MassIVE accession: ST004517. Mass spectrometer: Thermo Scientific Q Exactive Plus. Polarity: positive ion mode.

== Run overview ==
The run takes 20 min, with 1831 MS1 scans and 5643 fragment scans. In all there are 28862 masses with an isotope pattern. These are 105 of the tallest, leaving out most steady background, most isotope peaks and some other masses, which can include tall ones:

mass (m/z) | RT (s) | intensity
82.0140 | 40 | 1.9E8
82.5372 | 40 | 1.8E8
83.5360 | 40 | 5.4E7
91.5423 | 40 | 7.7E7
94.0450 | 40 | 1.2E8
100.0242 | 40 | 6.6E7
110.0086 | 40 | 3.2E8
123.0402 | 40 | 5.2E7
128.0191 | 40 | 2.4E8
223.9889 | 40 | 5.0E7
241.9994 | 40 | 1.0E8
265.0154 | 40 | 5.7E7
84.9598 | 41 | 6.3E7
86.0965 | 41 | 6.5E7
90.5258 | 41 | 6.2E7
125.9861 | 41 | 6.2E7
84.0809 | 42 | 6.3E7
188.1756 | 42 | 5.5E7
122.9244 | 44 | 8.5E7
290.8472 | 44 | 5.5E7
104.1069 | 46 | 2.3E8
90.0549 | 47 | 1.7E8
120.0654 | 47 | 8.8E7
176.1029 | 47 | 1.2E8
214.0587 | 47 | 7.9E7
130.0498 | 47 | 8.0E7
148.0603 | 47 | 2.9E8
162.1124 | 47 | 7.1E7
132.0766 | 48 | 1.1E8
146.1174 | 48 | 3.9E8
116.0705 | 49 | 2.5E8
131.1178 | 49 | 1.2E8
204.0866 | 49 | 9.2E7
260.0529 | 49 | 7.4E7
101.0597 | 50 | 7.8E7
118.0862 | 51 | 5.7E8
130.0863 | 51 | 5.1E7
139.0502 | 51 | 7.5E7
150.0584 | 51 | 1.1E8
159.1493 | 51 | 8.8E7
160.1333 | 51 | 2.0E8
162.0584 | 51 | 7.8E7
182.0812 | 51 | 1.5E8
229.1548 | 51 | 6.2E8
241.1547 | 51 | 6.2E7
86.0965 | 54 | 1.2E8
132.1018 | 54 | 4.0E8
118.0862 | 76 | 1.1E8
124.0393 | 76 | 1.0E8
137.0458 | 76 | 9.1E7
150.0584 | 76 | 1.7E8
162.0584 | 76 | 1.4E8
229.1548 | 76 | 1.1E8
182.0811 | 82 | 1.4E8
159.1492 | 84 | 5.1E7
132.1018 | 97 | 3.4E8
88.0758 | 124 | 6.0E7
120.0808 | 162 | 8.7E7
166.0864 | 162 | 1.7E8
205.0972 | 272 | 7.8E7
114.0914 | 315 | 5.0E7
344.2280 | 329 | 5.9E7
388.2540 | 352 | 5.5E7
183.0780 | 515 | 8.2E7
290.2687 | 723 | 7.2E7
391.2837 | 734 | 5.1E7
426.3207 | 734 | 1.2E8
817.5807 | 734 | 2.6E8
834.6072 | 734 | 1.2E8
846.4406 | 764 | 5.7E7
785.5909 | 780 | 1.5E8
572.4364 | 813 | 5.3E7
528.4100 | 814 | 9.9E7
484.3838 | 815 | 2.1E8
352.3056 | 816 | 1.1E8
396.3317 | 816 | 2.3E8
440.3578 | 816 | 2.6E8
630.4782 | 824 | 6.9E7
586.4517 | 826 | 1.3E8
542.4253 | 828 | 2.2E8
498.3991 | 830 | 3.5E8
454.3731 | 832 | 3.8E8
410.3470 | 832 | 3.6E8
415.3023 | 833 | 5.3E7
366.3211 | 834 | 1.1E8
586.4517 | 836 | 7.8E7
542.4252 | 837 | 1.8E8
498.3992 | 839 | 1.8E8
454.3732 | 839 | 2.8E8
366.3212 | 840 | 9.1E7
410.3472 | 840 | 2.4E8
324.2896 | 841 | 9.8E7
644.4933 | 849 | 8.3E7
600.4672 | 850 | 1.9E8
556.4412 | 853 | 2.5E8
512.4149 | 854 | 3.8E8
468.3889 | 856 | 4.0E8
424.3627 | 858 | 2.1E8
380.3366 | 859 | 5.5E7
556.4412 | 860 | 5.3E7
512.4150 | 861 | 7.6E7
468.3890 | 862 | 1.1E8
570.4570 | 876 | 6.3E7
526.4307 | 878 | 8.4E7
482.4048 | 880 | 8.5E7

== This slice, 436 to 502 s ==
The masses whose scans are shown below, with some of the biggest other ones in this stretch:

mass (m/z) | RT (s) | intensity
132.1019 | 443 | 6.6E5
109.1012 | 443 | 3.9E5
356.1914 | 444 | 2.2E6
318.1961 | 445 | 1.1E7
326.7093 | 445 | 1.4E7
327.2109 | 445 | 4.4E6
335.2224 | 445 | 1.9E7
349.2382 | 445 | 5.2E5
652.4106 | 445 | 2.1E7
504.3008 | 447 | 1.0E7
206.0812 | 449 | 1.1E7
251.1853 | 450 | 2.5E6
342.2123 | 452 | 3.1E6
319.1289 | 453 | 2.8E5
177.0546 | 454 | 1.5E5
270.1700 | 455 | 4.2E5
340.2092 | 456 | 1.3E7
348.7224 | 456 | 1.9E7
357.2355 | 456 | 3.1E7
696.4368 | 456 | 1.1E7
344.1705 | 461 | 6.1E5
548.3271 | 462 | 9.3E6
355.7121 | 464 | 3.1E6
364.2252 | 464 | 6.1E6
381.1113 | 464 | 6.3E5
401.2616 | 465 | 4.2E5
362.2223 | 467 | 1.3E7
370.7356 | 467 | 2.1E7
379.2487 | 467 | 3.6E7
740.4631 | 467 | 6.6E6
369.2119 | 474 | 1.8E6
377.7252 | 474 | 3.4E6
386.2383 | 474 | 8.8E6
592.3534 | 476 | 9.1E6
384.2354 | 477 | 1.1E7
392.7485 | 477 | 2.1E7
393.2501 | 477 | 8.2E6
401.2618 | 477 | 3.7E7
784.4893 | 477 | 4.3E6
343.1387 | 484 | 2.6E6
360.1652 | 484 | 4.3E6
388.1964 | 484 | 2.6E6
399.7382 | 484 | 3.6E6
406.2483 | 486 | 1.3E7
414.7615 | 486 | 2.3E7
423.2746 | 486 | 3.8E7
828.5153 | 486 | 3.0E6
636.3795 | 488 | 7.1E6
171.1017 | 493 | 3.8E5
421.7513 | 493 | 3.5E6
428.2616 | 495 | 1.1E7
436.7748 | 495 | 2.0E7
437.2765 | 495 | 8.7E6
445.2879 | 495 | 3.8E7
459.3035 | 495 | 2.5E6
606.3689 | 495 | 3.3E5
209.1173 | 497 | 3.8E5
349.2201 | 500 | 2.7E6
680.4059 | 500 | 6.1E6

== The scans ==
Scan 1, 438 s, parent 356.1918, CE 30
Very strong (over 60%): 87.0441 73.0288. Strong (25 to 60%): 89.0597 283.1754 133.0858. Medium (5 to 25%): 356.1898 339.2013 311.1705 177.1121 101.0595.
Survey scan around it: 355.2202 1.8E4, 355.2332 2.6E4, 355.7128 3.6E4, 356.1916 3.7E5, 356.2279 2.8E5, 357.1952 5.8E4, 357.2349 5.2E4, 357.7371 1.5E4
C14H30NO9+; most likely C14H26O9 as [M+NH4]+. No structure assigned. A better scan would help confirm this.
Fragment ions:
73.0288 C3H5O2+
87.0441 C4H7O2+
89.0597 C4H9O2+
101.0595 C5H9O2+
177.1121 C8H17O4+
283.1754 C12H27O7+ (loss of C2H3NO2)
311.1705 C13H27O8+ (loss of CH3NO)
356.1898 C14H30NO9+ precursor

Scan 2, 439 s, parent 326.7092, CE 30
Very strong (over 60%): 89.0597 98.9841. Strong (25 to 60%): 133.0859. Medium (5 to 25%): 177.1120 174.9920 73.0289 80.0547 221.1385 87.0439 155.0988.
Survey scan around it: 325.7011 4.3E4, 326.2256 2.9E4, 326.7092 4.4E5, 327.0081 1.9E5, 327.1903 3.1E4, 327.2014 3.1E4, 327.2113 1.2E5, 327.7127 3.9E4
Fragments with one fitting formula: 89.0597 C4H9O2+, 87.0439 C4H7O2+, 73.0289 C3H5O2+. The spectrum may be mixed.

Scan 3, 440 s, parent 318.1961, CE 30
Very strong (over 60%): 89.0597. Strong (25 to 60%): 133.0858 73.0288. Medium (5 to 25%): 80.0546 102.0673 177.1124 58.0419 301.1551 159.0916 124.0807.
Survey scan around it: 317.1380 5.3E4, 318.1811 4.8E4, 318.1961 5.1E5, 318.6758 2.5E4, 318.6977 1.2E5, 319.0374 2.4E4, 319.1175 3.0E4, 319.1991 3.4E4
Likely multiply charged ion. Another ion of the same compound would help confirm this.

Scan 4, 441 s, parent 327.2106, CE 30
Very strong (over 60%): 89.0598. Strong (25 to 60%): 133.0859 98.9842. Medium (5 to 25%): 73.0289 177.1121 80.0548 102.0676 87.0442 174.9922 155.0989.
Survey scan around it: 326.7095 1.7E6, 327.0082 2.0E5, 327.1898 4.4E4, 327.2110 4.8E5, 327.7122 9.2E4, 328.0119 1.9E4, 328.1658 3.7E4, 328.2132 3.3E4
Fragments with one fitting formula: 89.0598 C4H9O2+, 87.0442 C4H7O2+, 73.0289 C3H5O2+. The spectrum may be mixed.

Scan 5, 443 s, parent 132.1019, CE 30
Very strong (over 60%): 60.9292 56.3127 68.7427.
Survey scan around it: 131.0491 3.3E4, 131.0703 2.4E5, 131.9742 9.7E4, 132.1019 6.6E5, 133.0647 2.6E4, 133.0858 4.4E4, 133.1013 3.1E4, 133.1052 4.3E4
The ion is C6H14NO2+. A better scan would help confirm this. Some main peaks are unassigned, so the spectrum may be mixed.

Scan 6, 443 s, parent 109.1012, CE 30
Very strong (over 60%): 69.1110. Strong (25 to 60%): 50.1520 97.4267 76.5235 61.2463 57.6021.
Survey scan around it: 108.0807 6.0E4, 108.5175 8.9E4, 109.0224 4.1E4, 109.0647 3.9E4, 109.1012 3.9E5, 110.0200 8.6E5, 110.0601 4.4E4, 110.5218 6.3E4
Tentative composition C8H13+. Possibly formed in the source. Some main peaks are unassigned, so the spectrum may be mixed.

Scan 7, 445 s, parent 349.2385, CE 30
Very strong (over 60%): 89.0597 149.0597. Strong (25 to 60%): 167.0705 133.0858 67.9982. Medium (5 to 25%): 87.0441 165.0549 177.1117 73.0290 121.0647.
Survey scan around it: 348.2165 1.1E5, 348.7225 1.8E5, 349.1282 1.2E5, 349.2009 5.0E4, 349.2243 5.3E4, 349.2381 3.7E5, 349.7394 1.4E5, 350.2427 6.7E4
Fragments with one fitting formula: 121.0647 C8H9O+, 89.0597 C4H9O2+, 87.0441 C4H7O2+, 73.0290 C3H5O2+. The spectrum may be mixed.

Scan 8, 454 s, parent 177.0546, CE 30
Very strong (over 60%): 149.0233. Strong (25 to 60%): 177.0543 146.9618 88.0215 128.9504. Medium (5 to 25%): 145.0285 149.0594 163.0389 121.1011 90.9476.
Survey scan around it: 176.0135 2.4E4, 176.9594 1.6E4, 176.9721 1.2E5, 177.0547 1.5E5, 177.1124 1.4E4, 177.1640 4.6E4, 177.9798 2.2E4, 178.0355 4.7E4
Tentative composition C10H9O3+. The spectrum may be mixed.
Fragment ions:
145.0285 C9H5O2+ (loss of CH4O)
149.0233 C8H5O3+ (loss of C2H4)
149.0594 C9H9O2+ (loss of CO)
163.0389 C9H7O3+ (loss of CH2)
177.0543 C10H9O3+ precursor

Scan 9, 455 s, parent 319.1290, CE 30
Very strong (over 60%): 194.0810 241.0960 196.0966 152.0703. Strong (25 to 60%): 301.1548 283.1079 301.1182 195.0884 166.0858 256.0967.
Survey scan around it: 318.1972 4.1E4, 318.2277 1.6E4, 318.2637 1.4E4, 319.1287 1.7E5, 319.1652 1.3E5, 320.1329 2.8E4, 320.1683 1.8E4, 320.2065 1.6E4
C16H19N2O5+; most likely C16H18N2O5 as [M+H]+. No structure assigned.
Chance of each structure for C16H18N2O5 [M+H]+:
C=CC1=C(C)C(=O)NC1(O)C=C1NC(=O)C(CCC(=O)O)=C1C 14%
C=CC1=C(C)C(O)(C=C2NC(=O)C(CCC(=O)O)=C2C)NC1=O 4%
C=CC1=C(C)C(=O)NC1=CC1(O)NC(=O)C(CCC(=O)O)=C1C 4%
other 78%
Fragment ions:
152.0703 C8H10NO2+
166.0858 C9H12NO2+
194.0810 C10H12NO3+
195.0884 C10H13NO3+•
196.0966 C10H14NO3+
256.0967 C15H14NO3+ (loss of CH5NO2)
283.1079 C16H15N2O3+ (loss of 2 H2O)
301.1182 C16H17N2O4+ (loss of H2O)

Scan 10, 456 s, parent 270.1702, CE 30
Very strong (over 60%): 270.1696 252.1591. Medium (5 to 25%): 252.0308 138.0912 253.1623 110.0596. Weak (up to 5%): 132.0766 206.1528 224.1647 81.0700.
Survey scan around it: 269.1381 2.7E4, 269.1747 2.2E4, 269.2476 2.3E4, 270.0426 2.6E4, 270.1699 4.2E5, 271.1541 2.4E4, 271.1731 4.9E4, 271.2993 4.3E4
C14H24NO4+; most likely C14H23NO4 as [M+H]+. No structure assigned.
Chance of each structure for C14H23NO4 [M+H]+:
O=C(O)CCCCCCCC(=O)C=CC=NCCO 28%
CCCCCCCC(=O)C1=C(O)C(CCO)NC1=O 5%
other 67%
Fragment ions:
81.0700 C6H9+
110.0596 C6H8NO+
138.0912 C8H12NO+
224.1647 C13H22NO2+ (loss of CH2O2)
252.1591 C14H22NO3+ (loss of H2O)
270.1696 C14H24NO4+ precursor

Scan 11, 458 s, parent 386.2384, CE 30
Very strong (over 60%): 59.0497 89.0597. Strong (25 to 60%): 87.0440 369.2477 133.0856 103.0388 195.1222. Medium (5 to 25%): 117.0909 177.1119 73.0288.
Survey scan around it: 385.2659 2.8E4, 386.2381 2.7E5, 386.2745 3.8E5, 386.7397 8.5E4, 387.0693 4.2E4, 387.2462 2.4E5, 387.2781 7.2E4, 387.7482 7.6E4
C16H36NO9+; most likely C16H32O9 as [M+NH4]+. No structure assigned. The spectrum may be mixed.
Fragment ions:
59.0497 C3H7O+
73.0288 C3H5O2+
87.0440 C4H7O2+
89.0597 C4H9O2+
103.0388 C4H7O3+
117.0909 C6H13O2+
177.1119 C8H17O4+
195.1222 C8H19O5+

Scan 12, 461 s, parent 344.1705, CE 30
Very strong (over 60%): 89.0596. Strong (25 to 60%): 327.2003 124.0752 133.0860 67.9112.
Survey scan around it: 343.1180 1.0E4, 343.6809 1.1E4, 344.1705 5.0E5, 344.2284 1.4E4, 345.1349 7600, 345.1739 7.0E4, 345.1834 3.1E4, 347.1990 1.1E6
Tentative composition C16H26NO7+.
Fragment ions:
89.0596 C4H9O2+
124.0752 C7H10NO+

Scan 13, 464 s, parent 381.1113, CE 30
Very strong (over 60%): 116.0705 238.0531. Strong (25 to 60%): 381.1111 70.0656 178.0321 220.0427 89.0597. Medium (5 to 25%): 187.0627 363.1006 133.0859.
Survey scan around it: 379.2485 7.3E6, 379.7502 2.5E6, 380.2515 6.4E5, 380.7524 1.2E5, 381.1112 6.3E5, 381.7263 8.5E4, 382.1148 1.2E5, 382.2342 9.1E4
C17H21N2O6S+; most likely C17H20N2O6S as [M+H]+. No structure assigned. Likely class: Carboxylic acids and derivatives.
Fragment ions:
70.0656 C4H8N+
89.0597 C4H9O2+
116.0705 C5H10NO2+
178.0321 C9H8NOS+
187.0627 C11H9NO2+•
220.0427 C11H10NO2S+
238.0531 C11H12NO3S+
363.1006 C17H19N2O5S+ (loss of H2O)
381.1111 C17H21N2O6S+ precursor

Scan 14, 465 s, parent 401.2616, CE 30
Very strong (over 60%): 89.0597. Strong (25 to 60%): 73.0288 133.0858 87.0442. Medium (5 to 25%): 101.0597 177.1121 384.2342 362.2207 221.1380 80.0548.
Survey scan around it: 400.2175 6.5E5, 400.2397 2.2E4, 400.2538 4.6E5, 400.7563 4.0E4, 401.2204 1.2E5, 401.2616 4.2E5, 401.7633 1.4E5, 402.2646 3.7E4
Neutral losses: NH3 to 384.2342. Fragments with one fitting formula: 101.0597 C5H9O2+, 89.0597 C4H9O2+, 87.0442 C4H7O2+, 73.0288 C3H5O2+.

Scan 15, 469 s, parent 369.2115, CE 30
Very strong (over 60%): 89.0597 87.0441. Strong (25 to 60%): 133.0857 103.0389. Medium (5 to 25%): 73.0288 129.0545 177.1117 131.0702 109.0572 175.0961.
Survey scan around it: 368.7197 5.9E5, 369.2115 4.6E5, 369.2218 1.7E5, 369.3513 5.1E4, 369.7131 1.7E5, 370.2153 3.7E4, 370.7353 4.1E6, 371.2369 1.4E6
Probably not a sample metabolite as such: magnesium adduct ion, MgC15H36NO5Cl+. The spectrum may be mixed.

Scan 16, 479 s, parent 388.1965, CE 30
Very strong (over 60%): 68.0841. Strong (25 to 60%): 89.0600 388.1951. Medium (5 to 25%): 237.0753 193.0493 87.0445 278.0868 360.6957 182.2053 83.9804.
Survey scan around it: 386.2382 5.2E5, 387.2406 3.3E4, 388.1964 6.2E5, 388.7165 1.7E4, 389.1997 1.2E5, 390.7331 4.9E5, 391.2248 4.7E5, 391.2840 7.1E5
Fragments with one fitting formula: 89.0600 C4H9O2+, 87.0445 C4H7O2+.

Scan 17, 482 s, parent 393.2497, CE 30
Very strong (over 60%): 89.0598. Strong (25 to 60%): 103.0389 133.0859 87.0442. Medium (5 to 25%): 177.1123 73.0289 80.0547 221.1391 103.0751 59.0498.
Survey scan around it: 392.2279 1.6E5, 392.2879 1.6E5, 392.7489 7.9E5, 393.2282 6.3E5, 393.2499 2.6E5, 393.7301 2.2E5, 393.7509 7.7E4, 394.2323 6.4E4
Tentative formulas, best first: C20H33N4O4+, score 0.56; C19H37O8+, score 0.13. If right, neutral C20H32N4O4, [M+H]+. If C20H33N4O4+: assigned ions: 103.0751 C5H11O2+, 103.0389 C4H7O3+, 87.0442 C4H7O2+, 73.0289 C3H5O2+, 59.0498 C3H7O+. The spectrum may be mixed.

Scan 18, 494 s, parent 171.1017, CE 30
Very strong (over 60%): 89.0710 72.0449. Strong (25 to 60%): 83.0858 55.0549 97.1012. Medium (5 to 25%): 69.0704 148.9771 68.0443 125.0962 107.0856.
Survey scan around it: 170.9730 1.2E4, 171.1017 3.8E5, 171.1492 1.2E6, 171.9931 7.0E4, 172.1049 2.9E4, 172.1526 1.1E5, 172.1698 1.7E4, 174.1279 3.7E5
The ion is C9H15O3+. The spectrum may be mixed.

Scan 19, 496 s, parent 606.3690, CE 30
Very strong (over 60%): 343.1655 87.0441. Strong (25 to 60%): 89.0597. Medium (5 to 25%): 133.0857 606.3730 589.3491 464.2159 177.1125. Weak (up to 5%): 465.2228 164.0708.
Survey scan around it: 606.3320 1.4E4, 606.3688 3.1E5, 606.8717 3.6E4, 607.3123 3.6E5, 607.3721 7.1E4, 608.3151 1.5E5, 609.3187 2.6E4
C26H56NO14+; most likely C26H52O14 as [M+NH4]+. No structure assigned. Likely class: Carboxylic acids and derivatives. A better scan would help confirm this.
Chance of each structure for C26H52O14 [M+NH4]+:
CC(=O)OCCOCCOCCOCCOCCOCCOCCOCCOCCOCCOCCOCCO (in silico) 21%
other 79%
Fragment ions:
87.0441 C4H7O2+
89.0597 C4H9O2+
177.1125 C8H17O4+
606.3730 C26H56NO14+ precursor

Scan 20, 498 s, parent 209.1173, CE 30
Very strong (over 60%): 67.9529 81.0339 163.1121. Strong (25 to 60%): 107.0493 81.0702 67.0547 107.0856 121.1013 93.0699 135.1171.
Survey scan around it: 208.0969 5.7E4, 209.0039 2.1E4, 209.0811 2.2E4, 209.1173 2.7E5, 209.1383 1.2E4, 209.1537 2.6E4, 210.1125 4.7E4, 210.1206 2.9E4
The ion is C12H17O3+.
Fragment ions:
67.0547 C5H7+
81.0339 C5H5O+
81.0702 C6H9+
93.0699 C7H9+
107.0493 C7H7O+
107.0856 C8H11+
121.1013 C9H13+ (loss of C3H4O3)
135.1171 C10H15+ (loss of C2H2O3)
163.1121 C11H15O+ (loss of CH2O2)

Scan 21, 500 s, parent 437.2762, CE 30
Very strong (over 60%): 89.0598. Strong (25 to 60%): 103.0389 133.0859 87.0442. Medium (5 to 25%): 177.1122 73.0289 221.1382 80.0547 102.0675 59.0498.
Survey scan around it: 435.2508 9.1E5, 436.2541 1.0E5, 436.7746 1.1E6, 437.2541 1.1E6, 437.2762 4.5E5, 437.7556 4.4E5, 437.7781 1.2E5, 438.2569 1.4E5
Fragments with one fitting formula: 103.0389 C4H7O3+, 89.0598 C4H9O2+, 87.0442 C4H7O2+, 73.0289 C3H5O2+, 59.0498 C3H7O+. Tentative formulas, best first: C22H37N4O5+, score 0.41; C21H41O9+, score 0.08. The spectrum may be mixed.

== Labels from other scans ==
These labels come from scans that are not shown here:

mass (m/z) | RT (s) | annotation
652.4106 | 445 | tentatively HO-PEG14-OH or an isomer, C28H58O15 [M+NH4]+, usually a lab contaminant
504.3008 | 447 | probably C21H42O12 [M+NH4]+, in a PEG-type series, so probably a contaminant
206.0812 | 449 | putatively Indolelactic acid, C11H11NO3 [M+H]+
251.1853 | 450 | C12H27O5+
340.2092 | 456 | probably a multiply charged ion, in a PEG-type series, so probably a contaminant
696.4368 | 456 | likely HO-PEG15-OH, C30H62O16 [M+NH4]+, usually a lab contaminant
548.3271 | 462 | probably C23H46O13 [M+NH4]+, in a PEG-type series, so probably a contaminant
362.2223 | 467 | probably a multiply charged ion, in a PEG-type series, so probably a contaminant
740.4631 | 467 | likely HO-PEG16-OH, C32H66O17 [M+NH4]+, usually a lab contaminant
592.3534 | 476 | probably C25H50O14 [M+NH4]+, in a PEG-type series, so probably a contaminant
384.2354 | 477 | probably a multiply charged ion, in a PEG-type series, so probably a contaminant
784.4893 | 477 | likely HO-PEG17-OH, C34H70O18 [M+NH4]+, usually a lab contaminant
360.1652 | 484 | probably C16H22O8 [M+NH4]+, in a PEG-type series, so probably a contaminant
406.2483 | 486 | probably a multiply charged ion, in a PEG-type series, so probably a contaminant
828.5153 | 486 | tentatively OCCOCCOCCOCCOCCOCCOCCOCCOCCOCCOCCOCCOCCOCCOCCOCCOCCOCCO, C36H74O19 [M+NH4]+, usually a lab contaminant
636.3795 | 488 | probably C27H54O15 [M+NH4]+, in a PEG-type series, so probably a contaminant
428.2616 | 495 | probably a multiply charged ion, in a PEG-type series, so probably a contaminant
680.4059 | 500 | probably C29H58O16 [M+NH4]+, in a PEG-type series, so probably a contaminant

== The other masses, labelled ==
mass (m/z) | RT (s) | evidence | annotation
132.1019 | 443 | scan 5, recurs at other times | probably C6H14NO2+ (the spectrum may be mixed) (perhaps background, or a peak's tail)
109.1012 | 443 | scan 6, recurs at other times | tentatively C8H13+ (the spectrum may be mixed) (perhaps background, or a peak's tail)
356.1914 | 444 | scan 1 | probably C14H26O9 [M+NH4]+
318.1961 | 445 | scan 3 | probably a multiply charged ion, in a PEG-type series, so probably a contaminant
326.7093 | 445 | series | likely a PEG-type polymer or detergent, in a series with steps of C2H4O
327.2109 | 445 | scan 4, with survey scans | probably an isotope peak of 326.7093
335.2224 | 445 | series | likely a PEG-type polymer or detergent, in a series with steps of C2H4O
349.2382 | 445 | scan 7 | unknown
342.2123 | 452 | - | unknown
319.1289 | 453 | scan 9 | probably C16H18N2O5 [M+H]+
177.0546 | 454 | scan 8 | tentatively C10H9O3+ (the spectrum may be mixed)
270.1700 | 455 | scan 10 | probably C14H23NO4 [M+H]+
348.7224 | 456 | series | likely a PEG-type polymer or detergent, in a series with steps of C2H4O
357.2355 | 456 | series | likely a PEG-type polymer or detergent, in a series with steps of C2H4O
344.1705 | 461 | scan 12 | tentatively C16H26NO7+
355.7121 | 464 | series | likely a PEG-type polymer or detergent, in a series with steps of C2H4O
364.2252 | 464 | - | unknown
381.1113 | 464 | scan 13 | probably C17H20N2O6S [M+H]+
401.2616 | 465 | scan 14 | unknown
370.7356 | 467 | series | likely a PEG-type polymer or detergent, in a series with steps of C2H4O
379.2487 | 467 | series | likely a PEG-type polymer or detergent, in a series with steps of C2H4O
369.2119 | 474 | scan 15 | probably a magnesium adduct ion
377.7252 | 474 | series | likely a PEG-type polymer or detergent, in a series with steps of C2H4O
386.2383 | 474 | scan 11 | probably C16H32O9 [M+NH4]+ (the spectrum may be mixed)
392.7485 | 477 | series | likely a PEG-type polymer or detergent, in a series with steps of C2H4O
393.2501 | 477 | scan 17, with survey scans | probably an isotope peak of 392.7485
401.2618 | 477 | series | likely a PEG-type polymer or detergent, in a series with steps of C2H4O
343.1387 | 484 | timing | probably [M+H]+ of the molecule that gives 360.1652 (C16H22O8), in a PEG-type series, so probably a contaminant
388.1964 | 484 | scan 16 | unknown
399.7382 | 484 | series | likely a PEG-type polymer or detergent, in a series with steps of C2H4O
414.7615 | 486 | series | likely a PEG-type polymer or detergent, in a series with steps of C2H4O
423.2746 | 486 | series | likely a PEG-type polymer or detergent, in a series with steps of C2H4O
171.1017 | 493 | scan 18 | probably C9H15O3+ (the spectrum may be mixed)
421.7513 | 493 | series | likely a PEG-type polymer or detergent, in a series with steps of C2H4O
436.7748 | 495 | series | likely a PEG-type polymer or detergent, in a series with steps of C2H4O
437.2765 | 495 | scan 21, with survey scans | probably an isotope peak of 436.7748
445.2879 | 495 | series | likely a PEG-type polymer or detergent, in a series with steps of C2H4O
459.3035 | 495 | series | likely a PEG-type polymer or detergent, in a series with steps of C2H4O
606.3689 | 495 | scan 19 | probably C26H52O14 [M+NH4]+
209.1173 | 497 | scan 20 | C12H17O3+
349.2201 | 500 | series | likely a PEG-type polymer or detergent, in a series with steps of C2H4O

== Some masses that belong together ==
- At 484 s, 2 masses probably come from one molecule, C16H22O8, in a PEG-type series, so probably a contaminant: 360.1652 [M+NH4]+ and 343.1387 [M+H]+.